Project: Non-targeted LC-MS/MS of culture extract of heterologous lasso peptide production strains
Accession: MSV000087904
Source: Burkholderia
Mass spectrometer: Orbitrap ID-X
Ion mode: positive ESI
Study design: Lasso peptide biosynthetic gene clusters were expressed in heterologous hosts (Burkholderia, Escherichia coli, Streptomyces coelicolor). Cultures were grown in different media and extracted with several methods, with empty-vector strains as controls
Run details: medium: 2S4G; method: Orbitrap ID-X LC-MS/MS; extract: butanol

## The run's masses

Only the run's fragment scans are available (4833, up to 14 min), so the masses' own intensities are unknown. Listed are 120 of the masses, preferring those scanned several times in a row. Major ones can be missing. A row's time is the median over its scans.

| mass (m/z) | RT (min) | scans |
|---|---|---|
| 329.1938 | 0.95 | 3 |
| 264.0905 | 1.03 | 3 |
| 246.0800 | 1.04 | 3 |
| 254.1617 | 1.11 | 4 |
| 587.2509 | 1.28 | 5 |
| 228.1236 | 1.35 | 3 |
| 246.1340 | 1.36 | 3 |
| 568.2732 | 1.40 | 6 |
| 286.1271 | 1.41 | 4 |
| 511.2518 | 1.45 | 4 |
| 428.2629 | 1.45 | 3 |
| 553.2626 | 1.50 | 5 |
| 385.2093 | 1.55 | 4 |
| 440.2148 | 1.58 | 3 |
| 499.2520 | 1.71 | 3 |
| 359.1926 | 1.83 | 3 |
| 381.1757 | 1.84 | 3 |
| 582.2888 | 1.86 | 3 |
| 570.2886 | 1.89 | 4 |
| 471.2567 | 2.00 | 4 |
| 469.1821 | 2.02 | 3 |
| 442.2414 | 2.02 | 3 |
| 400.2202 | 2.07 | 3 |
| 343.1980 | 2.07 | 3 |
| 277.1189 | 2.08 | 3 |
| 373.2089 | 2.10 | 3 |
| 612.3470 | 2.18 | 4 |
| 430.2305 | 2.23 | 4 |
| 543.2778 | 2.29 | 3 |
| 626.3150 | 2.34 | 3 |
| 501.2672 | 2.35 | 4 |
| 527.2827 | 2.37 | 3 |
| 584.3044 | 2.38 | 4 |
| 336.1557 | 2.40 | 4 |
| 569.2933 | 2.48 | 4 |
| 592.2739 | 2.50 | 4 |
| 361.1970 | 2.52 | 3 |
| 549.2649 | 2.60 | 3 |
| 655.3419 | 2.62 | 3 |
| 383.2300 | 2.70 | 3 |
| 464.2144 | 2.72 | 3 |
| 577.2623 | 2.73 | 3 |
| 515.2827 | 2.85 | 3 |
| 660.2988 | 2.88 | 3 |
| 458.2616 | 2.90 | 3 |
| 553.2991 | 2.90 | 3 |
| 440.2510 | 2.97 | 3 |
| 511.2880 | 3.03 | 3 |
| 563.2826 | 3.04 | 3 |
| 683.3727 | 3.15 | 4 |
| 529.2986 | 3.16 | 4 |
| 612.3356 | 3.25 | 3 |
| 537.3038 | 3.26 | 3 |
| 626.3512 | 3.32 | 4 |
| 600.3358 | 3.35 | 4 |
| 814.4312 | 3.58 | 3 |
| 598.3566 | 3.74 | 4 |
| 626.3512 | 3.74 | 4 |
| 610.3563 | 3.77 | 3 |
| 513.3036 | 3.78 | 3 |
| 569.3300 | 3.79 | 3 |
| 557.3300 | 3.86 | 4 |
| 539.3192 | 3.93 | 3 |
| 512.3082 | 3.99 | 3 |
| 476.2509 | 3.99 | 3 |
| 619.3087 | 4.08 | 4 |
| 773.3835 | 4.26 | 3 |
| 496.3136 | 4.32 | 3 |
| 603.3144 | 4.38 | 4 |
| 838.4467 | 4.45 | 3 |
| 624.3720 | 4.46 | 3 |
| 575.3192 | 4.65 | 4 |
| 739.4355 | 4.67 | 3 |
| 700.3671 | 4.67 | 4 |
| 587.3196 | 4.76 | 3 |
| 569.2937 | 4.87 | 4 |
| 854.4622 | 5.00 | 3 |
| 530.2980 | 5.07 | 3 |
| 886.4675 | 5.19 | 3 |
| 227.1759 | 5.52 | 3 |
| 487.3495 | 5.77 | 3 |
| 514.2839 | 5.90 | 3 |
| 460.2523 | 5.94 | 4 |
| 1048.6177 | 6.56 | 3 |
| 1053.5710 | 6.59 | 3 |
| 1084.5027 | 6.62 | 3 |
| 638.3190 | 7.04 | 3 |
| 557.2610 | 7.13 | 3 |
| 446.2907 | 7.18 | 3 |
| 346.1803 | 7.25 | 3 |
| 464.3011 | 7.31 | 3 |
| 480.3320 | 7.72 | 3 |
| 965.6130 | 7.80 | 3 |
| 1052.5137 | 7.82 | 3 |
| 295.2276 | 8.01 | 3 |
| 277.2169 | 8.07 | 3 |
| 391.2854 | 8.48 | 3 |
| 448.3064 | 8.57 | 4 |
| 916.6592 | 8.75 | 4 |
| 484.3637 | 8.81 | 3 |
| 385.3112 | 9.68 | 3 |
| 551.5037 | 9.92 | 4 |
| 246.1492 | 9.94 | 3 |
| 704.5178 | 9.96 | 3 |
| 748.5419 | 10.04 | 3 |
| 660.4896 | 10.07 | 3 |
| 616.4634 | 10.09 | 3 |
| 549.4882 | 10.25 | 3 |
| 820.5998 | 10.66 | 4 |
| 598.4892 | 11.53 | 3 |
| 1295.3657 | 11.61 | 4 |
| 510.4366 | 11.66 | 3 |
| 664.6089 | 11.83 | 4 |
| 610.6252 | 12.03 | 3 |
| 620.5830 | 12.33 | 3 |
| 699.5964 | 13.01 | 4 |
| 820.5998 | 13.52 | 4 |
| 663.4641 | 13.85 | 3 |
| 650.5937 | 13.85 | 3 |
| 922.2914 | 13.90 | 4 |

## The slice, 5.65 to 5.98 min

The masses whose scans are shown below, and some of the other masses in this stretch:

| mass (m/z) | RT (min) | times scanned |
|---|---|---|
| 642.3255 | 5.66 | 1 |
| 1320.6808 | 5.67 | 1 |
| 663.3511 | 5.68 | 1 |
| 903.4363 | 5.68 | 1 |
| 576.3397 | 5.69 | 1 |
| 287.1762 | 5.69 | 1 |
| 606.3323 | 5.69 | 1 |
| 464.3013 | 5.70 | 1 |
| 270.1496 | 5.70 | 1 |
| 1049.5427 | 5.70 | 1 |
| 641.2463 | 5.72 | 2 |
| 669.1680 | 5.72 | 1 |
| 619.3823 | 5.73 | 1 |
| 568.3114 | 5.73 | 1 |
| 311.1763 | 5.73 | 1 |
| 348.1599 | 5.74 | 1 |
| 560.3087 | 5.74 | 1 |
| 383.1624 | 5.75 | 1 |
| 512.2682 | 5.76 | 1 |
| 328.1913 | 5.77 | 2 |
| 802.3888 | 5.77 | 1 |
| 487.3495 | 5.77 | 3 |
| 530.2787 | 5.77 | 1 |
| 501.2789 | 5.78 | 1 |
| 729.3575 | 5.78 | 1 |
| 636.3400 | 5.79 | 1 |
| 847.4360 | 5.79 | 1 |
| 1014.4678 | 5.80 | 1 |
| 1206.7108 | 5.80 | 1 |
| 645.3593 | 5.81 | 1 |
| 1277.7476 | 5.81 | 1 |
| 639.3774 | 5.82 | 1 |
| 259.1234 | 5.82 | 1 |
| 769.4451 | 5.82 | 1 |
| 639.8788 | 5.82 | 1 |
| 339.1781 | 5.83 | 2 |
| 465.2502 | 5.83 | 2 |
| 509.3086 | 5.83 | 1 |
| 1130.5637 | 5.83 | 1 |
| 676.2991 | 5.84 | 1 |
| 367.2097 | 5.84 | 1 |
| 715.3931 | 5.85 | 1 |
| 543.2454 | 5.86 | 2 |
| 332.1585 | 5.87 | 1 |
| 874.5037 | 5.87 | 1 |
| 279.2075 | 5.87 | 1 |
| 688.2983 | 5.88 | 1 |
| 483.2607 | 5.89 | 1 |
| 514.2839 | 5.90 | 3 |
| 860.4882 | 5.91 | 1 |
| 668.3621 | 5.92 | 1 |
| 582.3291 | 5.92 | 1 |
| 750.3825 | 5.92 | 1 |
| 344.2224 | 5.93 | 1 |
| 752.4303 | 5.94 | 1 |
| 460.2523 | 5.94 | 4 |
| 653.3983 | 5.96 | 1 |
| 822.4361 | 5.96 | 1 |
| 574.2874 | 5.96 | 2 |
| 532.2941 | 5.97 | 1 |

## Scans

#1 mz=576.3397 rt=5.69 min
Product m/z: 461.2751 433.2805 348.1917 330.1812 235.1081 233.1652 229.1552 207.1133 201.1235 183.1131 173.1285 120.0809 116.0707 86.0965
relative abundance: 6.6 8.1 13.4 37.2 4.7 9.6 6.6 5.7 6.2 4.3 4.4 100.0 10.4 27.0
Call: Ion C29H46N5O7+, likely [M+H]+ of C29H45N5O7; structure open. Class: Polypeptides.
Chance of each structure for C29H45N5O7 [M+H]+:
CCC(C)C(NC(=O)C(CC(C)C)NC(=O)C(CO)NC(=O)C(N)Cc1ccccc1)C(=O)N1CCCC1C(=O)O (in silico): 0.06
CCC(C)C(NC(=O)C(N)Cc1ccccc1)C(=O)NC(CO)C(=O)NC(C(=O)N1CCCC1C(=O)O)C(C)CC (in silico): 0.04
something else: 0.90
Peaks:
86.0965 = C5H12N+
116.0707 = C5H10NO2+
120.0809 = C8H10N+
173.1285 = C8H17N2O2+
183.1131 = C9H15N2O2+
201.1235 = C9H17N2O3+
207.1133 = C11H15N2O2+
229.1552 = C11H21N2O3+
233.1652 = C14H21N2O+
235.1081 = C12H15N2O3+
330.1812 = C18H24N3O3+
348.1917 = C18H26N3O4+
433.2805 = C23H37N4O4+
461.2751 = C24H37N4O5+

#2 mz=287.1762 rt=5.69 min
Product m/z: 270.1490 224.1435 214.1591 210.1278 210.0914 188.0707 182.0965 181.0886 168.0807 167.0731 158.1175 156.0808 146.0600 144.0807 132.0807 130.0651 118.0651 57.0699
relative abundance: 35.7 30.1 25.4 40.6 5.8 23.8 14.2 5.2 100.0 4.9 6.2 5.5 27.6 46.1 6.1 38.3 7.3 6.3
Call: Tentatively CCCCCC1NC(C(=O)O)Cc2c1[nH]c1ccccc21 or a related isomer (C17H22N2O2, [M+H]+).
Chance of each structure for C17H22N2O2 [M+H]+:
CCCCCC1NC(C(=O)O)Cc2c1[nH]c1ccccc21: 0.39
something else: 0.61
Peaks:
57.0699 = C4H9+
118.0651 = C8H8N+
130.0651 = C9H8N+
132.0807 = C9H10N+
144.0807 = C10H10N+
146.0600 = C9H8NO+
156.0808 = C11H10N+
158.1175 = C8H16NO2+
168.0807 = C12H10N+
182.0965 = C13H12N+
188.0707 = C11H10NO2+
210.0914 = C14H12NO+
210.1278 = C15H16N+
214.1591 = C15H20N+
224.1435 = C16H18N+
270.1490 = C17H20NO2+

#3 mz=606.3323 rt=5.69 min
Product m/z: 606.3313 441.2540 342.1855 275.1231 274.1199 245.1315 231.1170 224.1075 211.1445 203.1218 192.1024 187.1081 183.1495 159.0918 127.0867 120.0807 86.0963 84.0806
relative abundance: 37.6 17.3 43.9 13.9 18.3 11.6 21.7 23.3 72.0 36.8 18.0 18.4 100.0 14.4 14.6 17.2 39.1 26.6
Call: Best ion formula, uncertain: C30H48N5O6S+.
Peaks:
84.0806 = C5H10N+
86.0963 = C5H12N+
120.0807 = C8H10N+
127.0867 = C6H11N2O+
159.0918 = C10H11N2+
183.1495 = C10H19N2O+
187.1081 = C8H15N2O3+
192.1024 = C11H14NO2+
203.1218 = C9H19N2OS+
211.1445 = C11H19N2O2+
224.1075 = C15H14NO+
245.1315 = C11H21N2O2S+
275.1231 = C11H19N2O6+
342.1855 = C16H28N3O3S+
606.3313 = C30H48N5O6S+ precursor

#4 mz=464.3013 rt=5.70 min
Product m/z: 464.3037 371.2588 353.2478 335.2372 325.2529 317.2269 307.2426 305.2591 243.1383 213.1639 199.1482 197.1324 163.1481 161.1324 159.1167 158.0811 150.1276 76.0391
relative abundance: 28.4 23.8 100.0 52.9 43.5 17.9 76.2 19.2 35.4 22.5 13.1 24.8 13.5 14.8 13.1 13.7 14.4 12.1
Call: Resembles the [M+H]+ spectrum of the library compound (CC(CCC(=O)OCCN)C1CCC2C3C(O)CC4CC(O)CCC4(C)C3CC(=O)C12C, m/z 450.3214); the precursor differs by +O -H2. 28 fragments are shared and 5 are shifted. Formula C26H41NO6, [M+H]+. Reads as CH2 oxidized to a carbonyl. The formula is firmer than the structure.
Peaks:
76.0391 = C2H6NO2+
158.0811 = C7H12NO3+
159.1167 = C12H15+
161.1324 = C12H17+
197.1324 = C15H17+
199.1482 = C15H19+
213.1639 = C16H21+
243.1383 = C16H19O2+
307.2426 = C23H31+
317.2269 = C24H29+
325.2529 = C23H33O+
335.2372 = C24H31O+
353.2478 = C24H33O2+
371.2588 = C24H35O3+
464.3037 = C26H42NO6+ precursor

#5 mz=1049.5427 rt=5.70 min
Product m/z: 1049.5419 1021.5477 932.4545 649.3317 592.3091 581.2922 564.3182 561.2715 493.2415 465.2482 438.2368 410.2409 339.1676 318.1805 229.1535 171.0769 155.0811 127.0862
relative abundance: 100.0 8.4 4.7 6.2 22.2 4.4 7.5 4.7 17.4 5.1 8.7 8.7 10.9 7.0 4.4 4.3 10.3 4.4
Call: Ion C52H86N2NaO14S2+, likely [2M+Na]+ of C26H43NO7S; structure open. This ion alone may not settle the call.
Peaks:
127.0862 = C6H11N2O+
155.0811 = C7H11N2O2+
171.0769 = C7H11N2O3+
339.1676 = C18H24N2NaO3+
1021.5477 = C51H86N2NaO13S2+
1049.5419 = C52H86N2NaO14S2+ precursor

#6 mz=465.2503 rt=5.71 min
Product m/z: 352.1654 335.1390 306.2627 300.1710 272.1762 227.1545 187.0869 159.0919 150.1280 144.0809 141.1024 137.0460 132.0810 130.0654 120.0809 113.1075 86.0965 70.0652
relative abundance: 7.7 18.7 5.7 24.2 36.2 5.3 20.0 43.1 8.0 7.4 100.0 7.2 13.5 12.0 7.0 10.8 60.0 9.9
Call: Tentatively CCC(C)C(N)C(=O)NC(Cc1c[nH]c2ccccc12)C(=O)NC(Cc1ccccc1)C(=O)O or a related isomer (C26H32N4O4, [M+H]+).
Peaks:
70.0652 = C4H8N+
86.0965 = C5H12N+
113.1075 = C6H13N2+
120.0809 = C8H10N+
130.0654 = C9H8N+
132.0810 = C9H10N+
137.0460 = C5H5N4O+
141.1024 = C7H13N2O+
144.0809 = C10H10N+
150.1280 = C10H16N+
159.0919 = C10H11N2+
187.0869 = C11H11N2O+
227.1545 = C15H19N2+
272.1762 = C16H22N3O+
300.1710 = C17H22N3O2+
335.1390 = C20H19N2O3+
352.1654 = C20H22N3O3+

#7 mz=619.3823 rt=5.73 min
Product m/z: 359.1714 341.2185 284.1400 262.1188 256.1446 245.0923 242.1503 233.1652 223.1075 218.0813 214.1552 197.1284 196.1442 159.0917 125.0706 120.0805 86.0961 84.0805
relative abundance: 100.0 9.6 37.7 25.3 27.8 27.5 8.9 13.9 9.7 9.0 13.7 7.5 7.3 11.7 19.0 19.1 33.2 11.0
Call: Fragments with one fitting formula: 159.0917 C10H11N2+, 120.0805 C8H10N+, 86.0961 C5H12N+, 84.0805 C5H10N+. Candidate ion formulas, none certain: C31H51N6O7+ 0.14. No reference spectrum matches.

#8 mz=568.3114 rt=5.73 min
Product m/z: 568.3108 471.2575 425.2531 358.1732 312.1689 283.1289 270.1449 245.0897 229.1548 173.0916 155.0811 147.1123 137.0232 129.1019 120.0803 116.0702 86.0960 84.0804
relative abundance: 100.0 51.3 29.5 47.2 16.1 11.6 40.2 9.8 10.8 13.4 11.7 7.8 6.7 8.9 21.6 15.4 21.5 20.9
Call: Ion C28H43N5NaO6+, likely [M+Na]+ of C28H43N5O6; structure open.
Peaks:
84.0804 = C5H10N+
86.0960 = C5H12N+
116.0702 = C5H10NO2+
120.0803 = C8H10N+
129.1019 = C6H13N2O+
137.0232 = C7H5O3+
147.1123 = C6H15N2O2+
155.0811 = C7H11N2O2+
173.0916 = C7H13N2O3+
229.1548 = C11H21N2O3+
245.0897 = C11H14N2NaO3+
270.1449 = C12H20N3O4+
283.1289 = C13H19N2O5+
312.1689 = C16H23N3NaO2+
425.2531 = C22H34N4NaO3+
471.2575 = C23H36N4NaO5+
568.3108 = C28H43N5NaO6+ precursor

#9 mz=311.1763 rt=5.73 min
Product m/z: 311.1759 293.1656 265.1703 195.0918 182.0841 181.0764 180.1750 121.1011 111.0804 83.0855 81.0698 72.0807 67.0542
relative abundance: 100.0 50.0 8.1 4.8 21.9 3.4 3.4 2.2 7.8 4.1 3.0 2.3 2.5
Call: Ion C19H23N2O2+, likely [M+H]+ of C19H22N2O2; structure open.
Chance of each structure for C19H22N2O2 [M+H]+:
O=C(O)CCCCCCCc1nccc2c1[nH]c1ccccc12 (in silico): 0.17
9-cyclopenta[f]indazol-3-ylnonanoic acid, O=C(O)CCCCCCCCC1=NN=c2cc3c(cc21)=CC=C3: 0.12
something else: 0.71
Peaks:
67.0542 = C5H7+
72.0807 = C4H10N+
81.0698 = C6H9+
83.0855 = C6H11+
111.0804 = C7H11O+
121.1011 = C9H13+
181.0764 = C12H9N2+
182.0841 = C12H10N2+•
195.0918 = C13H11N2+
265.1703 = C18H21N2+
293.1656 = C19H21N2O+
311.1759 = C19H23N2O2+ precursor

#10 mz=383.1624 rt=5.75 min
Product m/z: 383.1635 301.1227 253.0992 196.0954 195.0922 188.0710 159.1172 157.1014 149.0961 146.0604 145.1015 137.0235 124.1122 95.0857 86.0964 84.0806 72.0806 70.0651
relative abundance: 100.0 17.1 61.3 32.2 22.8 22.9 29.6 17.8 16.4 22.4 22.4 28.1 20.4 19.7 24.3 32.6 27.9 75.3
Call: Fragments with one fitting formula: 159.1172 C12H15+, 157.1014 C12H13+, 149.0961 C10H13O+, 145.1015 C11H13+, 124.1122 C8H14N+, 95.0857 C7H11+, 86.0964 C5H12N+, 84.0806 C5H10N+, 72.0806 C4H10N+, 70.0651 C4H8N+. No formula scored well. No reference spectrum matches.

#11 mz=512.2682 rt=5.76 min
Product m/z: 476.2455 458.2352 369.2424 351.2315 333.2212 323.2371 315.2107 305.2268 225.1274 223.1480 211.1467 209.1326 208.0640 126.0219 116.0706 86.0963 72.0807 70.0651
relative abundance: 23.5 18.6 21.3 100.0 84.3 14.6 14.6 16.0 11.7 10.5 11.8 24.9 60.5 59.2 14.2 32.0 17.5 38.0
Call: Ion C26H42NO7S+, likely [M+H]+ of C26H41NO7S; structure open. Class: Steroids and steroid derivatives.
Peaks:
70.0651 = C4H8N+
72.0807 = C4H10N+
86.0963 = C5H12N+
116.0706 = C5H10NO2+
126.0219 = C2H8NO3S+
208.0640 = C7H14NO4S+
209.1326 = C16H17+
223.1480 = C17H19+
225.1274 = C16H17O+
305.2268 = C23H29+
315.2107 = C24H27+
323.2371 = C23H31O+
333.2212 = C24H29O+
351.2315 = C24H31O2+
369.2424 = C24H33O3+
458.2352 = C26H36NO4S+
476.2455 = C26H38NO5S+

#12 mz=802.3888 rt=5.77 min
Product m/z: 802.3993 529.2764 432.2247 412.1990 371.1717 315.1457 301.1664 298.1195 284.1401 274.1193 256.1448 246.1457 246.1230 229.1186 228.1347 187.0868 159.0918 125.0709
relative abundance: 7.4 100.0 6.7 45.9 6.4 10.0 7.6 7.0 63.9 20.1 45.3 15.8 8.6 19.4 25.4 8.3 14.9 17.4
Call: Ion C40H52N9O9+, likely [M+H]+ of C40H51N9O9; structure open. Class: Carboxylic acids and derivatives.
Peaks:
125.0709 = C6H9N2O+
159.0918 = C10H11N2+
187.0868 = C11H11N2O+
228.1347 = C10H18N3O3+
229.1186 = C10H17N2O4+
246.1230 = C13H16N3O2+
256.1448 = C15H18N3O+
274.1193 = C14H16N3O3+
284.1401 = C16H18N3O2+
298.1195 = C16H16N3O3+
301.1664 = C16H21N4O2+
315.1457 = C16H19N4O3+
529.2764 = C26H37N6O6+

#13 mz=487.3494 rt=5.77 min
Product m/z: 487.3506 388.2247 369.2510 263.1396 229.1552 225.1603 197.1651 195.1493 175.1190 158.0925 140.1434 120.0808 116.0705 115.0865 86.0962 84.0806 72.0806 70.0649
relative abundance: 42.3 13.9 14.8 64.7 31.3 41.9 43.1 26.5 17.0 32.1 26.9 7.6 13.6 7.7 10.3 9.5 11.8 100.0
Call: Ion C24H47N4O6+, likely [M+H]+ of C24H46N4O6; structure open. A better scan would help confirm this.
Peaks:
70.0649 = C4H8N+
72.0806 = C4H10N+
84.0806 = C5H10N+
86.0962 = C5H12N+
115.0865 = C5H11N2O+
116.0705 = C5H10NO2+
120.0808 = C8H10N+
140.1434 = C9H18N+
158.0925 = C6H12N3O2+
175.1190 = C6H15N4O2+
195.1493 = C11H19N2O+
197.1651 = C11H21N2O+
225.1603 = C12H21N2O2+
229.1552 = C11H21N2O3+
263.1396 = C14H19N2O3+
487.3506 = C24H47N4O6+ precursor

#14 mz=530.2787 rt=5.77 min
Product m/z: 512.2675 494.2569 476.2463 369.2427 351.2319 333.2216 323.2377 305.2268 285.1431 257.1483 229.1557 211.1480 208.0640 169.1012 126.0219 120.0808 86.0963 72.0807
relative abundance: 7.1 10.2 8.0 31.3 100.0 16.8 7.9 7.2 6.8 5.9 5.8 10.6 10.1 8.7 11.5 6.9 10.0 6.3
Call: Ion C26H44NO8S+, likely [M+H]+ of C26H43NO8S; structure open.
Peaks:
72.0807 = C4H10N+
86.0963 = C5H12N+
120.0808 = C8H10N+
126.0219 = C2H8NO3S+
169.1012 = C13H13+
208.0640 = C7H14NO4S+
211.1480 = C16H19+
305.2268 = C23H29+
323.2377 = C23H31O+
333.2216 = C24H29O+
351.2319 = C24H31O2+
369.2427 = C24H33O3+
476.2463 = C26H38NO5S+
494.2569 = C26H40NO6S+
512.2675 = C26H42NO7S+

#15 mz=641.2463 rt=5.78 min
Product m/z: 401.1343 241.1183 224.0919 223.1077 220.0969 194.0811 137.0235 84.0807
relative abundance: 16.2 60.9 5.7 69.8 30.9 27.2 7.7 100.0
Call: Ion C31H37N4O11+, likely [M+H]+ of C31H36N4O11; structure open.
Chance of each structure for C31H36N4O11 [M+H]+:
O=C(NCCCCC(NC(=O)c1cccc(O)c1O)C(=O)NCCC(O)CNC(=O)c1cccc(O)c1O)c1cccc(O)c1O (in silico): 0.09
O=C(NCCCCC(NC(=O)c1cccc(O)c1O)C(=O)NCCC(CO)NC(=O)c1cccc(O)c1O)c1cccc(O)c1O (in silico): 0.04
something else: 0.87
Peaks:
84.0807 = C5H10N+
137.0235 = C7H5O3+
194.0811 = C10H12NO3+
220.0969 = C12H14NO3+
223.1077 = C11H15N2O3+
224.0919 = C11H14NO4+
241.1183 = C11H17N2O4+
401.1343 = C20H21N2O7+

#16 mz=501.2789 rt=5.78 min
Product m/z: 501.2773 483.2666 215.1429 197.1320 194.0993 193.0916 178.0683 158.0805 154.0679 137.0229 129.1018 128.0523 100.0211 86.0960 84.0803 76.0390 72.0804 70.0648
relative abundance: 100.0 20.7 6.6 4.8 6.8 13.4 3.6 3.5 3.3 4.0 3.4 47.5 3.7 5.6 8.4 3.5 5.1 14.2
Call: C28H41N2O4S+ fits the precursor's mass; [M+H]+ of C28H40N2O4S. Structure not assigned.
Peaks:
70.0648 = C4H8N+
72.0804 = C4H10N+
76.0390 = C2H6NO2+
84.0803 = C5H10N+
86.0960 = C5H12N+
100.0211 = C4H6NS+
128.0523 = C6H10NS+
129.1018 = C6H13N2O+
137.0229 = C7H5O3+
154.0679 = C8H12NS+
158.0805 = C7H12NO3+
178.0683 = C10H12NS+
193.0916 = C11H15NS+•
194.0993 = C11H16NS+
197.1320 = C15H17+
215.1429 = C15H19O+
483.2666 = C28H39N2O3S+
501.2773 = C28H41N2O4S+ precursor

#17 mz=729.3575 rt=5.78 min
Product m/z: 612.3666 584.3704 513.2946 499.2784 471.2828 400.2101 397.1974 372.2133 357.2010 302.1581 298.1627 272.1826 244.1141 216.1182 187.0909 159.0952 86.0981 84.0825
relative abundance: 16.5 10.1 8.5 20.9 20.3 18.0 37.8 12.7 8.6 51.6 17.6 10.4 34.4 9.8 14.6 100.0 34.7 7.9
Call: Best ion formula, uncertain: C34H49N8O10+.
Peaks:
244.1141 = C6H18N3O7+
272.1826 = C10H22N7O2+
298.1627 = C11H20N7O3+
302.1581 = C10H20N7O4+
400.2101 = C19H26N7O3+
584.3704 = C31H48N6O5+•

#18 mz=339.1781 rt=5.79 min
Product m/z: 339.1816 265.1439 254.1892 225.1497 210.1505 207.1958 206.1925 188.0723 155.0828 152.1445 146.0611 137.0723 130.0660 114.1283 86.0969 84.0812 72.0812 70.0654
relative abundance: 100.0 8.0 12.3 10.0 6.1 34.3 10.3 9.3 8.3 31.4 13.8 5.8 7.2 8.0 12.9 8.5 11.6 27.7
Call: Fragments with one fitting formula: 114.1283 C7H16N+, 86.0969 C5H12N+, 84.0812 C5H10N+, 72.0812 C4H10N+, 70.0654 C4H8N+. No formula scored well. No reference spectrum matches.

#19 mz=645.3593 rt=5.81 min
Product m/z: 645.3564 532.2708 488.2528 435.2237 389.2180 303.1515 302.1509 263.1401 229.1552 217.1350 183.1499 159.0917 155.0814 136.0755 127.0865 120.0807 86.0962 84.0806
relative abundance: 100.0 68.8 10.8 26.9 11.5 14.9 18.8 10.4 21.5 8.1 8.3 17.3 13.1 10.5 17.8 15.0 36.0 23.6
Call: Fragments with one fitting formula: 159.0917 C10H11N2+, 155.0814 C7H11N2O2+, 136.0755 C8H10NO+, 127.0865 C6H11N2O+, 120.0807 C8H10N+, 86.0962 C5H12N+, 84.0806 C5H10N+. No formula scored well. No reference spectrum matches.

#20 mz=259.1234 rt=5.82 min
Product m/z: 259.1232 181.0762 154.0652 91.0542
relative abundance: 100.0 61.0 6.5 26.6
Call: Ion C18H15N2+, likely [M+H]+ of C18H14N2; structure open.
Chance of each structure for C18H14N2 [M+H]+:
1-benzyl-9H-pyrido[3,4-b]indole, c1ccc(Cc2nccc3c2[nH]c2ccccc23)cc1: 0.16
Marinoquinoline C, c1ccc(Cc2nc3ccccc3c3cc[nH]c23)cc1: 0.07
something else: 0.77
Peaks:
91.0542 = C7H7+
154.0652 = C11H8N+
181.0762 = C12H9N2+
259.1232 = C18H15N2+ precursor

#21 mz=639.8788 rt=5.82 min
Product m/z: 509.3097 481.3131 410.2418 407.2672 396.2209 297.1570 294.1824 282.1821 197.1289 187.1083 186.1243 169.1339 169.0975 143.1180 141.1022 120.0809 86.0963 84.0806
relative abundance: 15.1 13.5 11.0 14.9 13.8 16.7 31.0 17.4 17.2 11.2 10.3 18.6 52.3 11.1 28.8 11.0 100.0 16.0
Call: Fragments with one fitting formula: 169.1339 C9H17N2O+, 169.0975 C8H13N2O2+, 143.1180 C7H15N2O+, 141.1022 C7H13N2O+, 120.0809 C8H10N+, 86.0963 C5H12N+, 84.0806 C5H10N+. No formula scored well. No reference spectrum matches.

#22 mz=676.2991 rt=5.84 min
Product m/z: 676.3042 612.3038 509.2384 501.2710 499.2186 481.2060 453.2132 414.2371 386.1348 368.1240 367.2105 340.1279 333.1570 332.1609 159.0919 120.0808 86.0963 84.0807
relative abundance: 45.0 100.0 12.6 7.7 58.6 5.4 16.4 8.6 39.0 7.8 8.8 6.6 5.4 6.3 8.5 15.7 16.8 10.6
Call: Fragments with one fitting formula: 159.0919 C10H11N2+, 120.0808 C8H10N+, 86.0963 C5H12N+, 84.0807 C5H10N+. Candidate ion formulas, none certain: C36H46N5O4S2+ 0.23. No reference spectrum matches.

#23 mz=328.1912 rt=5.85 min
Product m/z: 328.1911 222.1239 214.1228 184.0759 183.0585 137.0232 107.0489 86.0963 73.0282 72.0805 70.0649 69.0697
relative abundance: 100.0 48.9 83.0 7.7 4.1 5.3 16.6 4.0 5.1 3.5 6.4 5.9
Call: Ion formula C20H26NO3+; adduct and structure open.
Peaks:
69.0697 = C5H9+
70.0649 = C4H8N+
72.0805 = C4H10N+
73.0282 = C3H5O2+
86.0963 = C5H12N+
107.0489 = C7H7O+
137.0232 = C7H5O3+
184.0759 = C12H10NO+
214.1228 = C14H16NO+
328.1911 = C20H26NO3+ precursor

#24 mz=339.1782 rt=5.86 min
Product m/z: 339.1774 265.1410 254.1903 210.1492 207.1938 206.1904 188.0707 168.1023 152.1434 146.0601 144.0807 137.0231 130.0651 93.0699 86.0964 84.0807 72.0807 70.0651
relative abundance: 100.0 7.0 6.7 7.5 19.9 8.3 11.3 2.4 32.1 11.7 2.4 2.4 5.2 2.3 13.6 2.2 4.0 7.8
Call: Fragments with one fitting formula: 168.1023 C9H14NO2+, 152.1434 C10H18N+, 144.0807 C10H10N+, 130.0651 C9H8N+, 93.0699 C7H9+, 86.0964 C5H12N+, 84.0807 C5H10N+, 72.0807 C4H10N+, 70.0651 C4H8N+. No formula scored well. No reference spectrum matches.

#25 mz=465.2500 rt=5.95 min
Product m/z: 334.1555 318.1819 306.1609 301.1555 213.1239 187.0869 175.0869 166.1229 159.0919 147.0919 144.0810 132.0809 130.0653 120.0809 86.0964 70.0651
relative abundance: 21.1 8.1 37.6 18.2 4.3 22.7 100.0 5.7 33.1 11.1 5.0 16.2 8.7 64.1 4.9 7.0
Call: Tentatively CCC(C)C(NC(=O)C(Cc1c[nH]c2ccccc12)NC(=O)C(N)Cc1ccccc1)C(=O)O or a related isomer (C26H32N4O4, [M+H]+).
Chance of each structure for C26H32N4O4 [M+H]+:
CCC(C)C(NC(=O)C(Cc1c[nH]c2ccccc12)NC(=O)C(N)Cc1ccccc1)C(=O)O: 0.08
CC(C)CC(NC(=O)C(Cc1c[nH]c2ccccc12)NC(=O)C(N)Cc1ccccc1)C(=O)O: 0.04
something else: 0.88
Peaks:
70.0651 = C4H8N+
86.0964 = C5H12N+
120.0809 = C8H10N+
130.0653 = C9H8N+
132.0809 = C9H10N+
144.0810 = C10H10N+
147.0919 = C9H11N2+
159.0919 = C10H11N2+
166.1229 = C10H16NO+
175.0869 = C10H11N2O+
187.0869 = C11H11N2O+
213.1239 = C10H17N2O3+
301.1555 = C17H21N2O3+
306.1609 = C19H20N3O+
318.1819 = C17H24N3O3+
334.1555 = C20H20N3O2+

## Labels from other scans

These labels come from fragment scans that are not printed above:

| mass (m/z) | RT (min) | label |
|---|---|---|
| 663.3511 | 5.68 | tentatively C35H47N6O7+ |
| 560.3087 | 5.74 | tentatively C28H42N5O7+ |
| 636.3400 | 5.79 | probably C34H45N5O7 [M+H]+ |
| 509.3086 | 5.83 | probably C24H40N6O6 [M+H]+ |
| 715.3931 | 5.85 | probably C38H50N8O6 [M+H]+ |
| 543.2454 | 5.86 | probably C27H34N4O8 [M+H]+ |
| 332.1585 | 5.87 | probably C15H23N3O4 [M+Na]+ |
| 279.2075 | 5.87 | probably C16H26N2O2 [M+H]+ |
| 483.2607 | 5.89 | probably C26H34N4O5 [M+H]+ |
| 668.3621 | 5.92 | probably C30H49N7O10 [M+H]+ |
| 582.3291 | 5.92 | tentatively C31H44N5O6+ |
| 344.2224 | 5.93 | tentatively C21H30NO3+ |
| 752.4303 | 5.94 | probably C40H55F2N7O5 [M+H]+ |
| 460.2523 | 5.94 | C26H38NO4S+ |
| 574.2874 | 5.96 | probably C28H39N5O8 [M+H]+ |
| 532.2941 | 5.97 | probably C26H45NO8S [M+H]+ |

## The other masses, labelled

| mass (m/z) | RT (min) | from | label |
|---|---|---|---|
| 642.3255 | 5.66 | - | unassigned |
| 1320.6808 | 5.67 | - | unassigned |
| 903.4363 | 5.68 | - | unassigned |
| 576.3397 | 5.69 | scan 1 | probably C29H45N5O7 [M+H]+ |
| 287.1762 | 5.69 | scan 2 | tentatively CCCCCC1NC(C(=O)O)Cc2c1[nH]c1ccccc21 or an isomer, C17H22N2O2 [M+H]+ |
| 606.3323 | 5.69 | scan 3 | tentatively C30H48N5O6S+ |
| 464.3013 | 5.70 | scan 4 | probably C26H41NO6 [M+H]+ |
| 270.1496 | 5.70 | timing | probably [M+H-NH3]+ of the molecule that gives 287.1762 (tentatively CCCCCC1NC(C(=O)O)Cc2c1[nH]c1ccccc21 or an isomer) |
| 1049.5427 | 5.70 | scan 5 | probably C26H43NO7S [2M+Na]+ |
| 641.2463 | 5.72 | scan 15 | probably C31H36N4O11 [M+H]+ |
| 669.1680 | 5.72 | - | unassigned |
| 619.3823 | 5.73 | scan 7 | unassigned |
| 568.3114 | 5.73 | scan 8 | probably C28H43N5O6 [M+Na]+ |
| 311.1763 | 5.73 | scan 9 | probably C19H22N2O2 [M+H]+ |
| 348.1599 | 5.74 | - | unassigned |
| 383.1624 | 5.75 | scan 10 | unassigned |
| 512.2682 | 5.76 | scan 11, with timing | probably [M+H-H2O]+ of the molecule that gives 530.2787 (C26H43NO8S) |
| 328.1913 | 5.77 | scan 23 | C20H26NO3+ |
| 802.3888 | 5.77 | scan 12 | probably C40H51N9O9 [M+H]+ |
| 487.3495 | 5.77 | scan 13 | probably C24H46N4O6 [M+H]+ |
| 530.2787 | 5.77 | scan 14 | probably C26H43NO8S [M+H]+ |
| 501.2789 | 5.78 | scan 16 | probably C28H40N2O4S [M+H]+ |
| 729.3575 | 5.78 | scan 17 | tentatively C34H49N8O10+ |
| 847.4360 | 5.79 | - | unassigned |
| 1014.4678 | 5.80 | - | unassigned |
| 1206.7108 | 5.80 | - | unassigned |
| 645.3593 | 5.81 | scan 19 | unassigned |
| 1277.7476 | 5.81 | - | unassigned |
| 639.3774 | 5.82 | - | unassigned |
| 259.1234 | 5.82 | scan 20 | probably C18H14N2 [M+H]+ |
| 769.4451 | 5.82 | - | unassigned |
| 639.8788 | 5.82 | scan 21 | unassigned |
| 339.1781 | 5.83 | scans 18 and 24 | unassigned |
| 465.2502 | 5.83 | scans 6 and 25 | tentatively CCC(C)C(N)C(=O)NC(Cc1c[nH]c2ccccc12)C(=O)NC(Cc1ccccc1)C(=O)O or an isomer, C26H32N4O4 [M+H]+ |
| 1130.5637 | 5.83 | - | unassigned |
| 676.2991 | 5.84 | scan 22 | unassigned |
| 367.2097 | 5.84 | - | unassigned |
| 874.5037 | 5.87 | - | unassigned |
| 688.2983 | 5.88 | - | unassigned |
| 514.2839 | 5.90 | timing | probably [M+H-H2O]+ of the molecule that gives 532.2941 (C26H45NO8S) |
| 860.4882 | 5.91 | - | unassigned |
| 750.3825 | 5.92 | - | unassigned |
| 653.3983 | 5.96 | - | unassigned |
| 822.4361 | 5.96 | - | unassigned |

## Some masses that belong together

- At 5.69 min, 2 masses probably come from one molecule, tentatively CCCCCC1NC(C(=O)O)Cc2c1[nH]c1ccccc21 or an isomer (C17H22N2O2): 287.1762 [M+H]+ and 270.1496 [M+H-NH3]+.
- At 5.77 min, 2 masses probably come from one molecule, C26H43NO8S: 530.2787 [M+H]+ and 512.2682 [M+H-H2O]+.
- At 5.97 min, 2 masses probably come from one molecule, C26H45NO8S: 532.2941 [M+H]+ and 514.2839 [M+H-H2O]+.